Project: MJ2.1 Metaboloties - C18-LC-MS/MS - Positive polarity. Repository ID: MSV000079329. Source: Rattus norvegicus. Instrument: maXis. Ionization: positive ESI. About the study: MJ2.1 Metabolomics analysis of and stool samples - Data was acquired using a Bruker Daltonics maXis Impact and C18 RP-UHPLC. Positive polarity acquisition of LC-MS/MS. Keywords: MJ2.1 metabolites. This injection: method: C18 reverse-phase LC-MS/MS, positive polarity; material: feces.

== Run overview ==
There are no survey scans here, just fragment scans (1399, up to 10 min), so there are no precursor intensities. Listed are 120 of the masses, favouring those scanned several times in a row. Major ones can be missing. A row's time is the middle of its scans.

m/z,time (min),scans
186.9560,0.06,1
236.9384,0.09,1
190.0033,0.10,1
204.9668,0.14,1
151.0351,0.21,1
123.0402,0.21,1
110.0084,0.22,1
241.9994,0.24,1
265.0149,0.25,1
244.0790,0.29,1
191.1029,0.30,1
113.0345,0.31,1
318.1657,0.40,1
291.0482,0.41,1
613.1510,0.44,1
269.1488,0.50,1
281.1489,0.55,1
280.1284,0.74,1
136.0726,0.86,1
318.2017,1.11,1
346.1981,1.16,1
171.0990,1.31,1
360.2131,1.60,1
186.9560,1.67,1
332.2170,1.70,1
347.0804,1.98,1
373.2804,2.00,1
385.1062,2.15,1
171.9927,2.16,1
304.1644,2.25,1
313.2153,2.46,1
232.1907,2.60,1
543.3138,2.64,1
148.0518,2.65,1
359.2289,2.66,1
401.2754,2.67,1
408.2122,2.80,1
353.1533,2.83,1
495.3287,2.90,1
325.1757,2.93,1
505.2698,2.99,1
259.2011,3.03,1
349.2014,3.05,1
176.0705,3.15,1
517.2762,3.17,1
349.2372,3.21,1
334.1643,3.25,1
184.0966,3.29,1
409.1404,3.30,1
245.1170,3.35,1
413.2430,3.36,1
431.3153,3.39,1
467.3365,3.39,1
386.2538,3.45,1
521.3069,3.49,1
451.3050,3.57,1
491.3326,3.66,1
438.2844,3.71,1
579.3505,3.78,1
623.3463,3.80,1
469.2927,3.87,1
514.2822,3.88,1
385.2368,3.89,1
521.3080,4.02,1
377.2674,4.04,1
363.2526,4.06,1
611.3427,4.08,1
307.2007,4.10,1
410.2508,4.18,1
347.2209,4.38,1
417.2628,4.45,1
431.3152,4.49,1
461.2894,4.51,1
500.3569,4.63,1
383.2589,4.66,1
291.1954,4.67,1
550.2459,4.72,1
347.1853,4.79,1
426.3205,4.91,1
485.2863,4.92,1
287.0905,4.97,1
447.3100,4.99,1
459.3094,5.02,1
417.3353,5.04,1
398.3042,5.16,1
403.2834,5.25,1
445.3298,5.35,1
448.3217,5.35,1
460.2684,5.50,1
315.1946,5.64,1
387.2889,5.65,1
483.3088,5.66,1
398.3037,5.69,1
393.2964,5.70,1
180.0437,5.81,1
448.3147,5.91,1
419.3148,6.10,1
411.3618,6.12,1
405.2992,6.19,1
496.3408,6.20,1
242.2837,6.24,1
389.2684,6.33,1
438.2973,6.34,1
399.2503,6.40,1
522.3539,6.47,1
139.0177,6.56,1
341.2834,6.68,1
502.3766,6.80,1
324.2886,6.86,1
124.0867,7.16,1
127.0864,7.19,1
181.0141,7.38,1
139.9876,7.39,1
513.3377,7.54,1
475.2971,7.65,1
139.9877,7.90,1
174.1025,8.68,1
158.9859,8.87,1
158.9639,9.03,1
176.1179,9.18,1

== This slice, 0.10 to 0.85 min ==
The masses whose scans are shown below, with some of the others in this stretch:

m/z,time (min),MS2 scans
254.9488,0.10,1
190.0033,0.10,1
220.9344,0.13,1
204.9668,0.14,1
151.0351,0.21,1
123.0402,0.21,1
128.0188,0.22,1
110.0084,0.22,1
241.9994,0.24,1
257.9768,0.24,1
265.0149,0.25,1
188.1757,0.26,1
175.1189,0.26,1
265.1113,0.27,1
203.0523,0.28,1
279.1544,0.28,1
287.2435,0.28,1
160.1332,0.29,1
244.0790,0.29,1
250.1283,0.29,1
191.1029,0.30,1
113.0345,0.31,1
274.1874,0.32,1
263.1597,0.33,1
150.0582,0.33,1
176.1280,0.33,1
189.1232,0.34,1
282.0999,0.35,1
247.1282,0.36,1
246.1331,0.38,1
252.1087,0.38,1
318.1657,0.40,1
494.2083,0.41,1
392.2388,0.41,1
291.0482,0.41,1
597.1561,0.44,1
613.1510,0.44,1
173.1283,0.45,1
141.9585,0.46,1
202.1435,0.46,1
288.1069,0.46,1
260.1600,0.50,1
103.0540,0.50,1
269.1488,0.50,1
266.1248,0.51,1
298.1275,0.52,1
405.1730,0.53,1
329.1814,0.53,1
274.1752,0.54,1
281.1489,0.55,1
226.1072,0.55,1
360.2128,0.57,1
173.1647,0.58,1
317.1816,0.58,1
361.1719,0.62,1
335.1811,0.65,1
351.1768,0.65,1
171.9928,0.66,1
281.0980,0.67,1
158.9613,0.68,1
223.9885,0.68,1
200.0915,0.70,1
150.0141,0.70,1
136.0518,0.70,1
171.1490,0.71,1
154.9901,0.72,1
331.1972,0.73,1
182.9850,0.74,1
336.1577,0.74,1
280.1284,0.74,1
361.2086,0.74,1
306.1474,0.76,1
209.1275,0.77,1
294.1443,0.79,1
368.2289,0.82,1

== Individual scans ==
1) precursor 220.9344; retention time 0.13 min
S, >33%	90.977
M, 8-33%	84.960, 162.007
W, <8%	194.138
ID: Reads as inorganic or metal-containing ion.

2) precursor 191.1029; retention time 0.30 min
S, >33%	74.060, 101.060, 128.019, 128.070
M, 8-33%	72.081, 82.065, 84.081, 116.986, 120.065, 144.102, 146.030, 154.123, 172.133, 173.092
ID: Ion C7H15N2O4+, likely [M+H]+ of C7H14N2O4; structure open.
Structure candidates for C7H14N2O4 [M+H]+, most likely first: 0.08 2,6-diaminopimelic acid, NC(CCCC(N)C(=O)O)C(=O)O | 0.05 alanyl-threonine, CC(N)C(=O)NC(C(=O)O)C(C)O | 0.87 something else
Assigned peaks: 72.081: C4H10N+ | 74.060: C3H8NO+ | 82.065: C5H8N+ | 84.081: C5H10N+ | 101.060: C5H9O2+ loss of C2H6N2O2 | 120.065: C4H10NO3+ loss of C3H5NO | 128.070: C6H10NO2+ loss of CH5NO2 | 173.092: C7H13N2O3+ loss of H2O

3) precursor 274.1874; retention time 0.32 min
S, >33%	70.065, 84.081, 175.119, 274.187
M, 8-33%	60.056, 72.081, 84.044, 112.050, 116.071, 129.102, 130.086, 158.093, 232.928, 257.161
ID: Ion C11H24N5O3+, likely [M+H]+ of C11H23N5O3; structure open. Likely class: Carboxylic acids and derivatives.
Structure candidates for C11H23N5O3 [M+H]+, most likely first: 0.06 Arg-Val, CC(C)C(NC(=O)C(N)CCCNC(=N)N)C(=O)O | 0.04 Valylarginine, CC(C)C(N)C(=O)NC(CCCNC(=N)N)C(=O)O | 0.90 something else
Assigned peaks: 70.065: C4H8N+ | 72.081: C4H10N+ | 84.044: C4H6NO+ | 84.081: C5H10N+ | 112.050: C4H6N3O+ | 116.071: C5H10NO2+ | 129.102: C6H13N2O+ | 130.086: C6H12NO2+ | 158.093: C6H12N3O2+ | 175.119: C6H15N4O2+ loss of C5H9NO | 257.161: C11H21N4O3+ loss of NH3 | 274.187: precursor

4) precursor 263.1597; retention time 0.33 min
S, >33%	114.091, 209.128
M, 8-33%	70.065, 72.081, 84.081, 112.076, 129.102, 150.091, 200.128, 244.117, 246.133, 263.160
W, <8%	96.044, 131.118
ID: Ion C11H23N2O5+, likely [M+H]+ of C11H22N2O5; structure open.
Structure candidates for C11H22N2O5 [M+H]+, most likely first: 0.10 CC(=O)NCCCCNCC(=O)C(O)C(O)CO (in silico) | 0.90 something else
Assigned peaks: 70.065: C4H8N+ | 72.081: C4H10N+ | 84.081: C5H10N+ | 96.044: C5H6NO+ | 112.076: C6H10NO+ | 114.091: C6H12NO+ | 129.102: C6H13N2O+ | 131.118: C6H15N2O+ | 150.091: C9H12NO+ | 200.128: C10H18NO3+ loss of CH5NO2 | 209.128: C11H17N2O2+ loss of 3 H2O | 246.133: C11H20NO5+ loss of NH3 | 263.160: precursor

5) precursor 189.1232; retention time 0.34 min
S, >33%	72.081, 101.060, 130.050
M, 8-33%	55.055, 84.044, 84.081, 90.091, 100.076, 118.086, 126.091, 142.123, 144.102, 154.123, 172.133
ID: The ion is C8H17N2O3+. May be an in-source fragment.
Assigned peaks: 55.055: C4H7+ | 72.081: C4H10N+ | 84.044: C4H6NO+ | 84.081: C5H10N+ | 90.091: C4H12NO+ loss of C4H5NO2 | 100.076: C5H10NO+ loss of C3H7NO2 | 101.060: C5H9O2+ loss of C3H8N2O | 118.086: C5H12NO2+ loss of C3H5NO | 126.091: C7H12NO+ loss of CH5NO2 | 130.050: C5H8NO3+ loss of C3H9N | 144.102: C7H14NO2+ loss of CH3NO

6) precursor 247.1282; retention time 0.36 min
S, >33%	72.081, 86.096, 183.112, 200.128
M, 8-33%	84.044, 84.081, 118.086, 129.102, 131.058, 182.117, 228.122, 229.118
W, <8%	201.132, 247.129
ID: Ion C10H19N2O5+, likely [M+H]+ of C10H18N2O5; structure open. Likely class: Carboxylic acids and derivatives.
Structure candidates for C10H18N2O5 [M+H]+, most likely first: 0.49 H-glu-val-oh, CC(C)C(NC(=O)C(N)CCC(=O)O)C(=O)O | 0.09 gamma-glutamylvaline, CC(C)C(NC(=O)CCC(N)C(=O)O)C(=O)O | 0.42 something else
Assigned peaks: 72.081: C4H10N+ | 84.044: C4H6NO+ | 84.081: C5H10N+ | 86.096: C5H12N+ | 118.086: C5H12NO2+ | 129.102: C6H13N2O+ | 183.112: C9H15N2O2+ loss of CH2O2 + H2O | 229.118: C10H17N2O4+ loss of H2O | 247.129: precursor

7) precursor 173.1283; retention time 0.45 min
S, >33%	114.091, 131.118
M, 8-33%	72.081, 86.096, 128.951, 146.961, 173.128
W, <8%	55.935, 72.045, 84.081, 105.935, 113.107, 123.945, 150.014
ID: The ion is C8H17N2O2+. Likely class: Carboxylic acids and derivatives. May be an in-source fragment.
Assigned peaks: 72.045: C3H6NO+ | 72.081: C4H10N+ | 84.081: C5H10N+ loss of C3H7NO2 | 86.096: C5H12N+ loss of C3H5NO2 | 113.107: C6H13N2+ loss of C2H4O2 | 114.091: C6H12NO+ loss of C2H5NO | 131.118: C6H15N2O+ loss of C2H2O | 173.128: precursor

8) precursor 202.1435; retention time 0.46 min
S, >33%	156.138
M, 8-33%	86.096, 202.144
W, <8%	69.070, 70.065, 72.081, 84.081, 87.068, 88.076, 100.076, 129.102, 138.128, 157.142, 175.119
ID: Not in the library, but it fragments like 2-methyl-2-(piperidin-1-yl)propanoic acid (CC(C)(C(=O)O)N1CCCCC1) offset by +30.0106 = +CH2O. Formula C10H19NO3, [M+H]+. The formula is firmer than the structure.
Assigned peaks: 69.070: C5H9+ | 70.065: C4H8N+ | 84.081: C5H10N+ | 86.096: C5H12N+ | 88.076: C4H10NO+ | 100.076: C5H10NO+ | 156.138: C9H18NO+ loss of CH2O2 | 202.144: precursor

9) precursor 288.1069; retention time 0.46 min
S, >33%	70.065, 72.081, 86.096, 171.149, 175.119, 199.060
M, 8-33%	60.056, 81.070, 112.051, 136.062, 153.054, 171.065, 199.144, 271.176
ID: Ion C12H18NO7+, likely [M+H]+ of C12H17NO7; structure open. Likely class: Carboxylic acids and derivatives.
Assigned peaks: 70.065: C4H8N+ | 72.081: C4H10N+ | 81.070: C6H9+ | 86.096: C5H12N+ | 153.054: C8H9O3+ | 171.065: C8H11O4+ | 199.060: C9H11O5+ loss of C3H7NO2

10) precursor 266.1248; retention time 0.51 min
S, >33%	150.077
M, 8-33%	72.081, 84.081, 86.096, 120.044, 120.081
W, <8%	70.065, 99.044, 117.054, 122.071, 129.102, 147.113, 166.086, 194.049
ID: Ion C11H16N5O3+, likely [M+H]+ of C11H15N5O3; structure open. Likely class: Purine nucleosides.
Assigned peaks: 70.065: C4H8N+ | 72.081: C4H10N+ | 84.081: C5H10N+ | 86.096: C5H12N+ | 99.044: C5H7O2+ | 117.054: C5H9O3+ | 120.044: C7H6NO+ | 120.081: C8H10N+ | 129.102: C6H13N2O+ | 150.077: C6H8N5+

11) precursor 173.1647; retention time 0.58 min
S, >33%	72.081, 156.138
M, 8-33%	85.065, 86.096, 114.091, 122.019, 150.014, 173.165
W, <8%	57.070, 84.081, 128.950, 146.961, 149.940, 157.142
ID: Ion C9H21N2O+, likely [M+H]+ of C9H20N2O; structure open. Likely class: Carboximidic acids and derivatives.
Assigned peaks: 57.070: C4H9+ | 72.081: C4H10N+ | 84.081: C5H10N+ loss of C4H11NO | 85.065: C5H9O+ loss of C4H12N2 | 86.096: C5H12N+ loss of C4H9NO | 114.091: C6H12NO+ loss of C3H9N | 156.138: C9H18NO+ loss of NH3 | 173.165: precursor

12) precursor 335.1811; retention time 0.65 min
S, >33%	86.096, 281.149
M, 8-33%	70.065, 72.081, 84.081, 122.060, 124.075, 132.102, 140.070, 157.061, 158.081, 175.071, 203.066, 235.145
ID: Ion formula probably C14H27N2O7+.
Assigned peaks: 70.065: C4H8N+ | 72.081: C4H10N+ | 84.081: C5H10N+ | 86.096: C5H12N+ | 122.060: C7H8NO+ | 124.075: C7H10NO+ | 132.102: C6H14NO2+ | 140.070: C7H10NO2+ | 157.061: C6H9N2O3+ | 158.081: C7H12NO3+ | 175.071: C6H11N2O4+ | 203.066: C7H11N2O5+ | 235.145: C13H19N2O2+ | 281.149: C14H21N2O4+ loss of 3 H2O

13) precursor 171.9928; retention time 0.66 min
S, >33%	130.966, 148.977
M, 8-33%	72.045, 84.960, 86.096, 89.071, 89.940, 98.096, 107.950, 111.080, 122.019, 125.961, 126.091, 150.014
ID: Reads as inorganic or metal-containing ion.

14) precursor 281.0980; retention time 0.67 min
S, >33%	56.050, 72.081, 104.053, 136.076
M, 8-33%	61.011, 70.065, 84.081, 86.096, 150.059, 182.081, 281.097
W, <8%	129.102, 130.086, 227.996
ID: [M+H]+ of C10H20N2O3S2; probably H-met-met-oh, CSCCC(N)C(=O)NC(CCSC)C(=O)O or a near isomer. Likely class: Carboxylic acids and derivatives.
Assigned peaks: 56.050: C3H6N+ | 61.011: C2H5S+ | 70.065: C4H8N+ | 72.081: C4H10N+ | 84.081: C5H10N+ | 86.096: C5H12N+ | 104.053: C4H10NS+ | 129.102: C6H13N2O+ | 130.086: C6H12NO2+ | 136.076: C8H10NO+ | 150.059: C5H12NO2S+ | 281.097: precursor

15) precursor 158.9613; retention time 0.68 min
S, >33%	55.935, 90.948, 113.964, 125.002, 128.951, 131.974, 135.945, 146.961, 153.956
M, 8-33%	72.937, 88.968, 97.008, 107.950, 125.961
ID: Reads as salt cluster ion.

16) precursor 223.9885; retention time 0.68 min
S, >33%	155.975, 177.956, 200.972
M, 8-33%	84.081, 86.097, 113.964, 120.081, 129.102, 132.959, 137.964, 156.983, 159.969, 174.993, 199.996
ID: Reads as inorganic or metal-containing ion.

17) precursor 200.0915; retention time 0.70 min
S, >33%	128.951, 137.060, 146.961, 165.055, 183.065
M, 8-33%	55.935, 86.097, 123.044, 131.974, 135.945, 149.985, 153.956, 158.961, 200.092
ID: Ion formula probably C9H14NO4+.
Assigned peaks: 123.044: C7H7O2+ loss of C2H7NO2 | 137.060: C8H9O2+ loss of CH5NO2 | 165.055: C9H9O3+ loss of H2O + NH3 | 183.065: C9H11O4+ loss of NH3 | 200.092: precursor

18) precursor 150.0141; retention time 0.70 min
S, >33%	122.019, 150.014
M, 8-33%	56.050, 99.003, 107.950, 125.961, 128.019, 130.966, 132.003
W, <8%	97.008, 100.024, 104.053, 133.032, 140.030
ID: Precursor loses H2O to 132.003, CO to 122.019. No confident formula. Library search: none.

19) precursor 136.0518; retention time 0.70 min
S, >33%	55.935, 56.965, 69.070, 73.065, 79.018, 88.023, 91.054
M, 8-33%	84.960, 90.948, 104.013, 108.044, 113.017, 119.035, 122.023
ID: By mass alone: 108.044 C6H6NO+, 91.054 C7H7+, 79.018 C5H3O+, 73.065 C4H9O+, 69.070 C5H9+. Possible markers: 91.054 (benzyl or tropylium). No confident formula. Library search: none.

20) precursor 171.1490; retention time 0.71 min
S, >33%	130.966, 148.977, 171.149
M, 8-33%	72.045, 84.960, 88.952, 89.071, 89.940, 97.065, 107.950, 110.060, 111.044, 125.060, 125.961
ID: Ion formula probably C9H19N2O+. Some main peaks are unassigned, so the spectrum may be mixed.

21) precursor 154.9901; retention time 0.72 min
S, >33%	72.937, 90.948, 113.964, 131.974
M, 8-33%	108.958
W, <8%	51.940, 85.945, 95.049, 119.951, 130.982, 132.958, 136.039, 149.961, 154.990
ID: Reads as inorganic or metal-containing ion.

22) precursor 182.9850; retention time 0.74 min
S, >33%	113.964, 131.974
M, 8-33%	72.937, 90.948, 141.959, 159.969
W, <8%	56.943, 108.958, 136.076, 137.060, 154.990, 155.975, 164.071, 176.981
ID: Reads as inorganic or metal-containing ion.

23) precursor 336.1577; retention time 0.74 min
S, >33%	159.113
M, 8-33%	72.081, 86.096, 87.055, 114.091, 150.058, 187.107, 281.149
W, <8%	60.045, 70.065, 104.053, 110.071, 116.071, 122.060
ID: Tentatively Ser-Val-Met, CSCCC(NC(=O)C(NC(=O)C(N)CO)C(C)C)C(=O)O or a related isomer (C13H25N3O5S, [M+H]+). Likely class: Carboxylic acids and derivatives.
Assigned peaks: 60.045: C2H6NO+ | 70.065: C4H8N+ | 72.081: C4H10N+ | 86.096: C5H12N+ | 87.055: C3H7N2O+ | 104.053: C4H10NS+ | 110.071: C5H8N3+ | 114.091: C6H12NO+ | 116.071: C5H10NO2+ | 122.060: C7H8NO+ | 150.058: C5H12NO2S+ | 159.113: C7H15N2O2+ | 187.107: C8H15N2O3+

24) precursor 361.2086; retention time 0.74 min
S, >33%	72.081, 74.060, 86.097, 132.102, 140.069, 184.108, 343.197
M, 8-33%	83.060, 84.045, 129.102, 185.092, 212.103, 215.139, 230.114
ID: Tentatively Gln-Thr-Leu, CC(C)CC(NC(=O)C(NC(=O)C(N)CCC(N)=O)C(C)O)C(=O)O or a related isomer (C15H28N4O6, [M+H]+).
Structure candidates for C15H28N4O6 [M+H]+, most likely first: 0.30 Gln-Thr-Leu, CC(C)CC(NC(=O)C(NC(=O)C(N)CCC(N)=O)C(C)O)C(=O)O | 0.11 Gln-Thr-Ile, CCC(C)C(NC(=O)C(NC(=O)C(N)CCC(N)=O)C(C)O)C(=O)O | 0.59 something else
Assigned peaks: 72.081: C4H10N+ | 74.060: C3H8NO+ | 83.060: C4H7N2+ | 84.045: C4H6NO+ | 86.097: C5H12N+ | 129.102: C6H13N2O+ | 132.102: C6H14NO2+ | 140.069: C5H8N4O+• | 184.108: C8H14N3O2+ | 185.092: C8H13N2O3+ | 212.103: C9H14N3O3+ | 215.139: C10H19N2O3+ | 230.114: C9H16N3O4+ | 343.197: C15H27N4O5+ loss of H2O

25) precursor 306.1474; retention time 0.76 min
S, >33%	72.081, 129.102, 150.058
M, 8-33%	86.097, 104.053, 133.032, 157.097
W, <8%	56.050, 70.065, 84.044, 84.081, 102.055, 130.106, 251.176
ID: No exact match. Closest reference: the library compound, CSCCC(NC(=O)C(N)C(C)C)C(=O)O ([M+H]+ 249.1267), shifted by +57.0215 (+C2H3NO). That gives C12H23N3O4S ([M+H]+). The scaffold is a hypothesis.
Assigned peaks: 56.050: C3H6N+ | 70.065: C4H8N+ | 72.081: C4H10N+ | 84.044: C4H6NO+ | 84.081: C5H10N+ | 86.097: C5H12N+ | 102.055: C4H8NO2+ | 104.053: C4H10NS+ | 129.102: C6H13N2O+ | 133.032: C5H9O2S+ | 150.058: C5H12NO2S+

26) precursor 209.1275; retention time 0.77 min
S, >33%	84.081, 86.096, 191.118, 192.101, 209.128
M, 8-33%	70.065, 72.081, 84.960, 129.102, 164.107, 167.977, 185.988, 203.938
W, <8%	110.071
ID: The ion is C11H17N2O2+. This scan alone may not settle the call.
Assigned peaks: 70.065: C4H8N+ | 72.081: C4H10N+ | 84.081: C5H10N+ | 86.096: C5H12N+ | 129.102: C6H13N2O+ loss of C5H4O | 164.107: C10H14NO+ loss of CH3NO | 191.118: C11H15N2O+ loss of H2O | 192.101: C11H14NO2+ loss of NH3 | 209.128: precursor

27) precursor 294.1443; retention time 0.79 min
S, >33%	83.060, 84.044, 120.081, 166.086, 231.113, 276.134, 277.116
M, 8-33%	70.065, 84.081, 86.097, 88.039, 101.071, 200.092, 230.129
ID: Tentatively Gln-Phe, NC(=O)CCC(N)C(=O)NC(Cc1ccccc1)C(=O)O or a related isomer (C14H19N3O4, [M+H]+). Likely class: Carboxylic acids and derivatives.
Assigned peaks: 70.065: C4H8N+ | 83.060: C4H7N2+ | 84.044: C4H6NO+ | 84.081: C5H10N+ | 86.097: C5H12N+ | 88.039: C3H6NO2+ | 101.071: C4H9N2O+ | 120.081: C8H10N+ | 166.086: C9H12NO2+ | 200.092: C9H14NO4+ loss of C5H6N2 | 230.129: C13H16N3O+ loss of CH2O2 + H2O | 231.113: C13H15N2O2+ loss of CH5NO2 | 276.134: C14H18N3O3+ loss of H2O

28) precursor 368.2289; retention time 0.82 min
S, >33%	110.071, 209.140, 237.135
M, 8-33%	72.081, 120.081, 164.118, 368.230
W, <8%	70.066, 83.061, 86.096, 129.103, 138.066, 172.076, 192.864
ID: Ion C17H30N5O4+, likely [M+H]+ of C17H29N5O4; structure open.
Structure candidates for C17H29N5O4 [M+H]+, most likely first: 0.17 CCC(C)C(NC(=O)C(NC(=O)C(N)Cc1cnc[nH]1)C(C)C)C(=O)O | 0.06 CC(C)CC(NC(=O)C(NC(=O)C(N)Cc1cnc[nH]1)C(C)C)C(=O)O | 0.77 something else
Assigned peaks: 70.066: C4H8N+ | 72.081: C4H10N+ | 83.061: C4H7N2+ | 86.096: C5H12N+ | 110.071: C5H8N3+ | 120.081: C8H10N+ | 129.103: C6H13N2O+ | 138.066: C6H8N3O+ | 164.118: C9H14N3+ | 172.076: C11H10NO+ | 209.140: C10H17N4O+ | 237.135: C11H17N4O2+ | 368.230: precursor

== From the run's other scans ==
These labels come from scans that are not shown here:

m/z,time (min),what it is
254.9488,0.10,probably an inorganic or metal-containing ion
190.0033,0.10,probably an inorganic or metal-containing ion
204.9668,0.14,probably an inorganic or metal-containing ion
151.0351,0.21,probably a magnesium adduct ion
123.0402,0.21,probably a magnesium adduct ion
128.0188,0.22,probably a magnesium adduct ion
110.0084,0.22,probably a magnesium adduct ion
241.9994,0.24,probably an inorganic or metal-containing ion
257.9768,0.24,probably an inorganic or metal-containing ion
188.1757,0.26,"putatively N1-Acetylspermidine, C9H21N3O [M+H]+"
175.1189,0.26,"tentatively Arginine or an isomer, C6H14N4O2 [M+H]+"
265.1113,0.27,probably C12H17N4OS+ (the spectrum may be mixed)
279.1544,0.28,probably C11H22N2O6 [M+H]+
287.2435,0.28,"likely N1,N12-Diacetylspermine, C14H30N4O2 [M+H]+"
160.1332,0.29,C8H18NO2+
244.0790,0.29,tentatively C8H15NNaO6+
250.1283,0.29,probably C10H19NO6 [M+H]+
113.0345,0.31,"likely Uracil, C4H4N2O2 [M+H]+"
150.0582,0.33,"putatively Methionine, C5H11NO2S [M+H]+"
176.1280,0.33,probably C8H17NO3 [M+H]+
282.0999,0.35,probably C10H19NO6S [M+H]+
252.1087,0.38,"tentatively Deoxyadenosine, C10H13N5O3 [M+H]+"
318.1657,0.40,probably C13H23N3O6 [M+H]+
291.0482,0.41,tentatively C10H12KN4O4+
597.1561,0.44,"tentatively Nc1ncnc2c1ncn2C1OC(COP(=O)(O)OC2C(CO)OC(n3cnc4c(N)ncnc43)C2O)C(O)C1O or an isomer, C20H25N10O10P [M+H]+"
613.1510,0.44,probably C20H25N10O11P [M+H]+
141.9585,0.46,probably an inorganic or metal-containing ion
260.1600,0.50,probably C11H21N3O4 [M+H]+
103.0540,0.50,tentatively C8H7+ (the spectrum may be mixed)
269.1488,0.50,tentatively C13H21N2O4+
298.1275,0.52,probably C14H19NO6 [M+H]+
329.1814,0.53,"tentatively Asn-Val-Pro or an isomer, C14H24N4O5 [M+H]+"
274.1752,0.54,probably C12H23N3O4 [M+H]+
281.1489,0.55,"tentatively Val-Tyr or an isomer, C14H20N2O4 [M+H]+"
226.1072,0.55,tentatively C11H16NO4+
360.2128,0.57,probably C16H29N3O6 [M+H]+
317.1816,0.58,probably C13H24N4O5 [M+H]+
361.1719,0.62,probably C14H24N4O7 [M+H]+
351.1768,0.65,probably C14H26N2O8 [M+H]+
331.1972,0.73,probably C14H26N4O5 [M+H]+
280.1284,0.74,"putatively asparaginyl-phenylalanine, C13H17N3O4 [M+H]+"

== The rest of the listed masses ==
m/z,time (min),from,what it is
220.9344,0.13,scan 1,probably an inorganic or metal-containing ion
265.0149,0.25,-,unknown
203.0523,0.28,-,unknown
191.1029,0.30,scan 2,probably C7H14N2O4 [M+H]+
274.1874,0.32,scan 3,probably C11H23N5O3 [M+H]+
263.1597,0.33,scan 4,probably C11H22N2O5 [M+H]+
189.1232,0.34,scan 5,C8H17N2O3+
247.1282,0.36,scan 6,probably C10H18N2O5 [M+H]+
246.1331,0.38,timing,probably [M+H-NH3]+ of the molecule that gives 263.1597 (C11H22N2O5)
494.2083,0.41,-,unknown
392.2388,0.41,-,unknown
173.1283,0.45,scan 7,C8H17N2O2+
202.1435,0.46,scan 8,probably C10H19NO3 [M+H]+
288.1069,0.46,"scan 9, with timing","probably C12H17NO7 [M+H]+, though it may just be [M+Na]+ of the molecule that gives 266.1248 (C11H15N5O3)"
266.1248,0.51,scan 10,probably C11H15N5O3 [M+H]+
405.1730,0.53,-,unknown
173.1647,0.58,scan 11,probably C9H20N2O [M+H]+
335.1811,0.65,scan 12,tentatively C14H27N2O7+
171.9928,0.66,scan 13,probably an inorganic or metal-containing ion
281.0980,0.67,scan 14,"likely H-met-met-oh or an isomer, C10H20N2O3S2 [M+H]+"
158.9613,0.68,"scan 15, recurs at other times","probably a salt cluster ion (perhaps background, or a peak's tail)"
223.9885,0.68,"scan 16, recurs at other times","probably an inorganic or metal-containing ion (perhaps background, or a peak's tail)"
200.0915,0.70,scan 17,tentatively C9H14NO4+
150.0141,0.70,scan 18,unknown
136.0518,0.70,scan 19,unknown
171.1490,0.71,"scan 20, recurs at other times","tentatively C9H19N2O+ (the spectrum may be mixed) (perhaps background, or a peak's tail)"
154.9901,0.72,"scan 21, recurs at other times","probably an inorganic or metal-containing ion (perhaps background, or a peak's tail)"
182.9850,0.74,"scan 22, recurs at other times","probably an inorganic or metal-containing ion (perhaps background, or a peak's tail)"
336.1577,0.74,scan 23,"tentatively Ser-Val-Met or an isomer, C13H25N3O5S [M+H]+"
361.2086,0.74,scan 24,"tentatively Gln-Thr-Leu or an isomer, C15H28N4O6 [M+H]+"
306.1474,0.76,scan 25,probably C12H23N3O4S [M+H]+
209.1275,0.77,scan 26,probably C11H17N2O2+
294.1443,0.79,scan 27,"tentatively Gln-Phe or an isomer, C14H19N3O4 [M+H]+"
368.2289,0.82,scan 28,probably C17H29N5O4 [M+H]+

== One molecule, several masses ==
- At 0.33 min, 2 masses probably come from one molecule, C11H22N2O5: 263.1597 [M+H]+ and 246.1331 [M+H-NH3]+.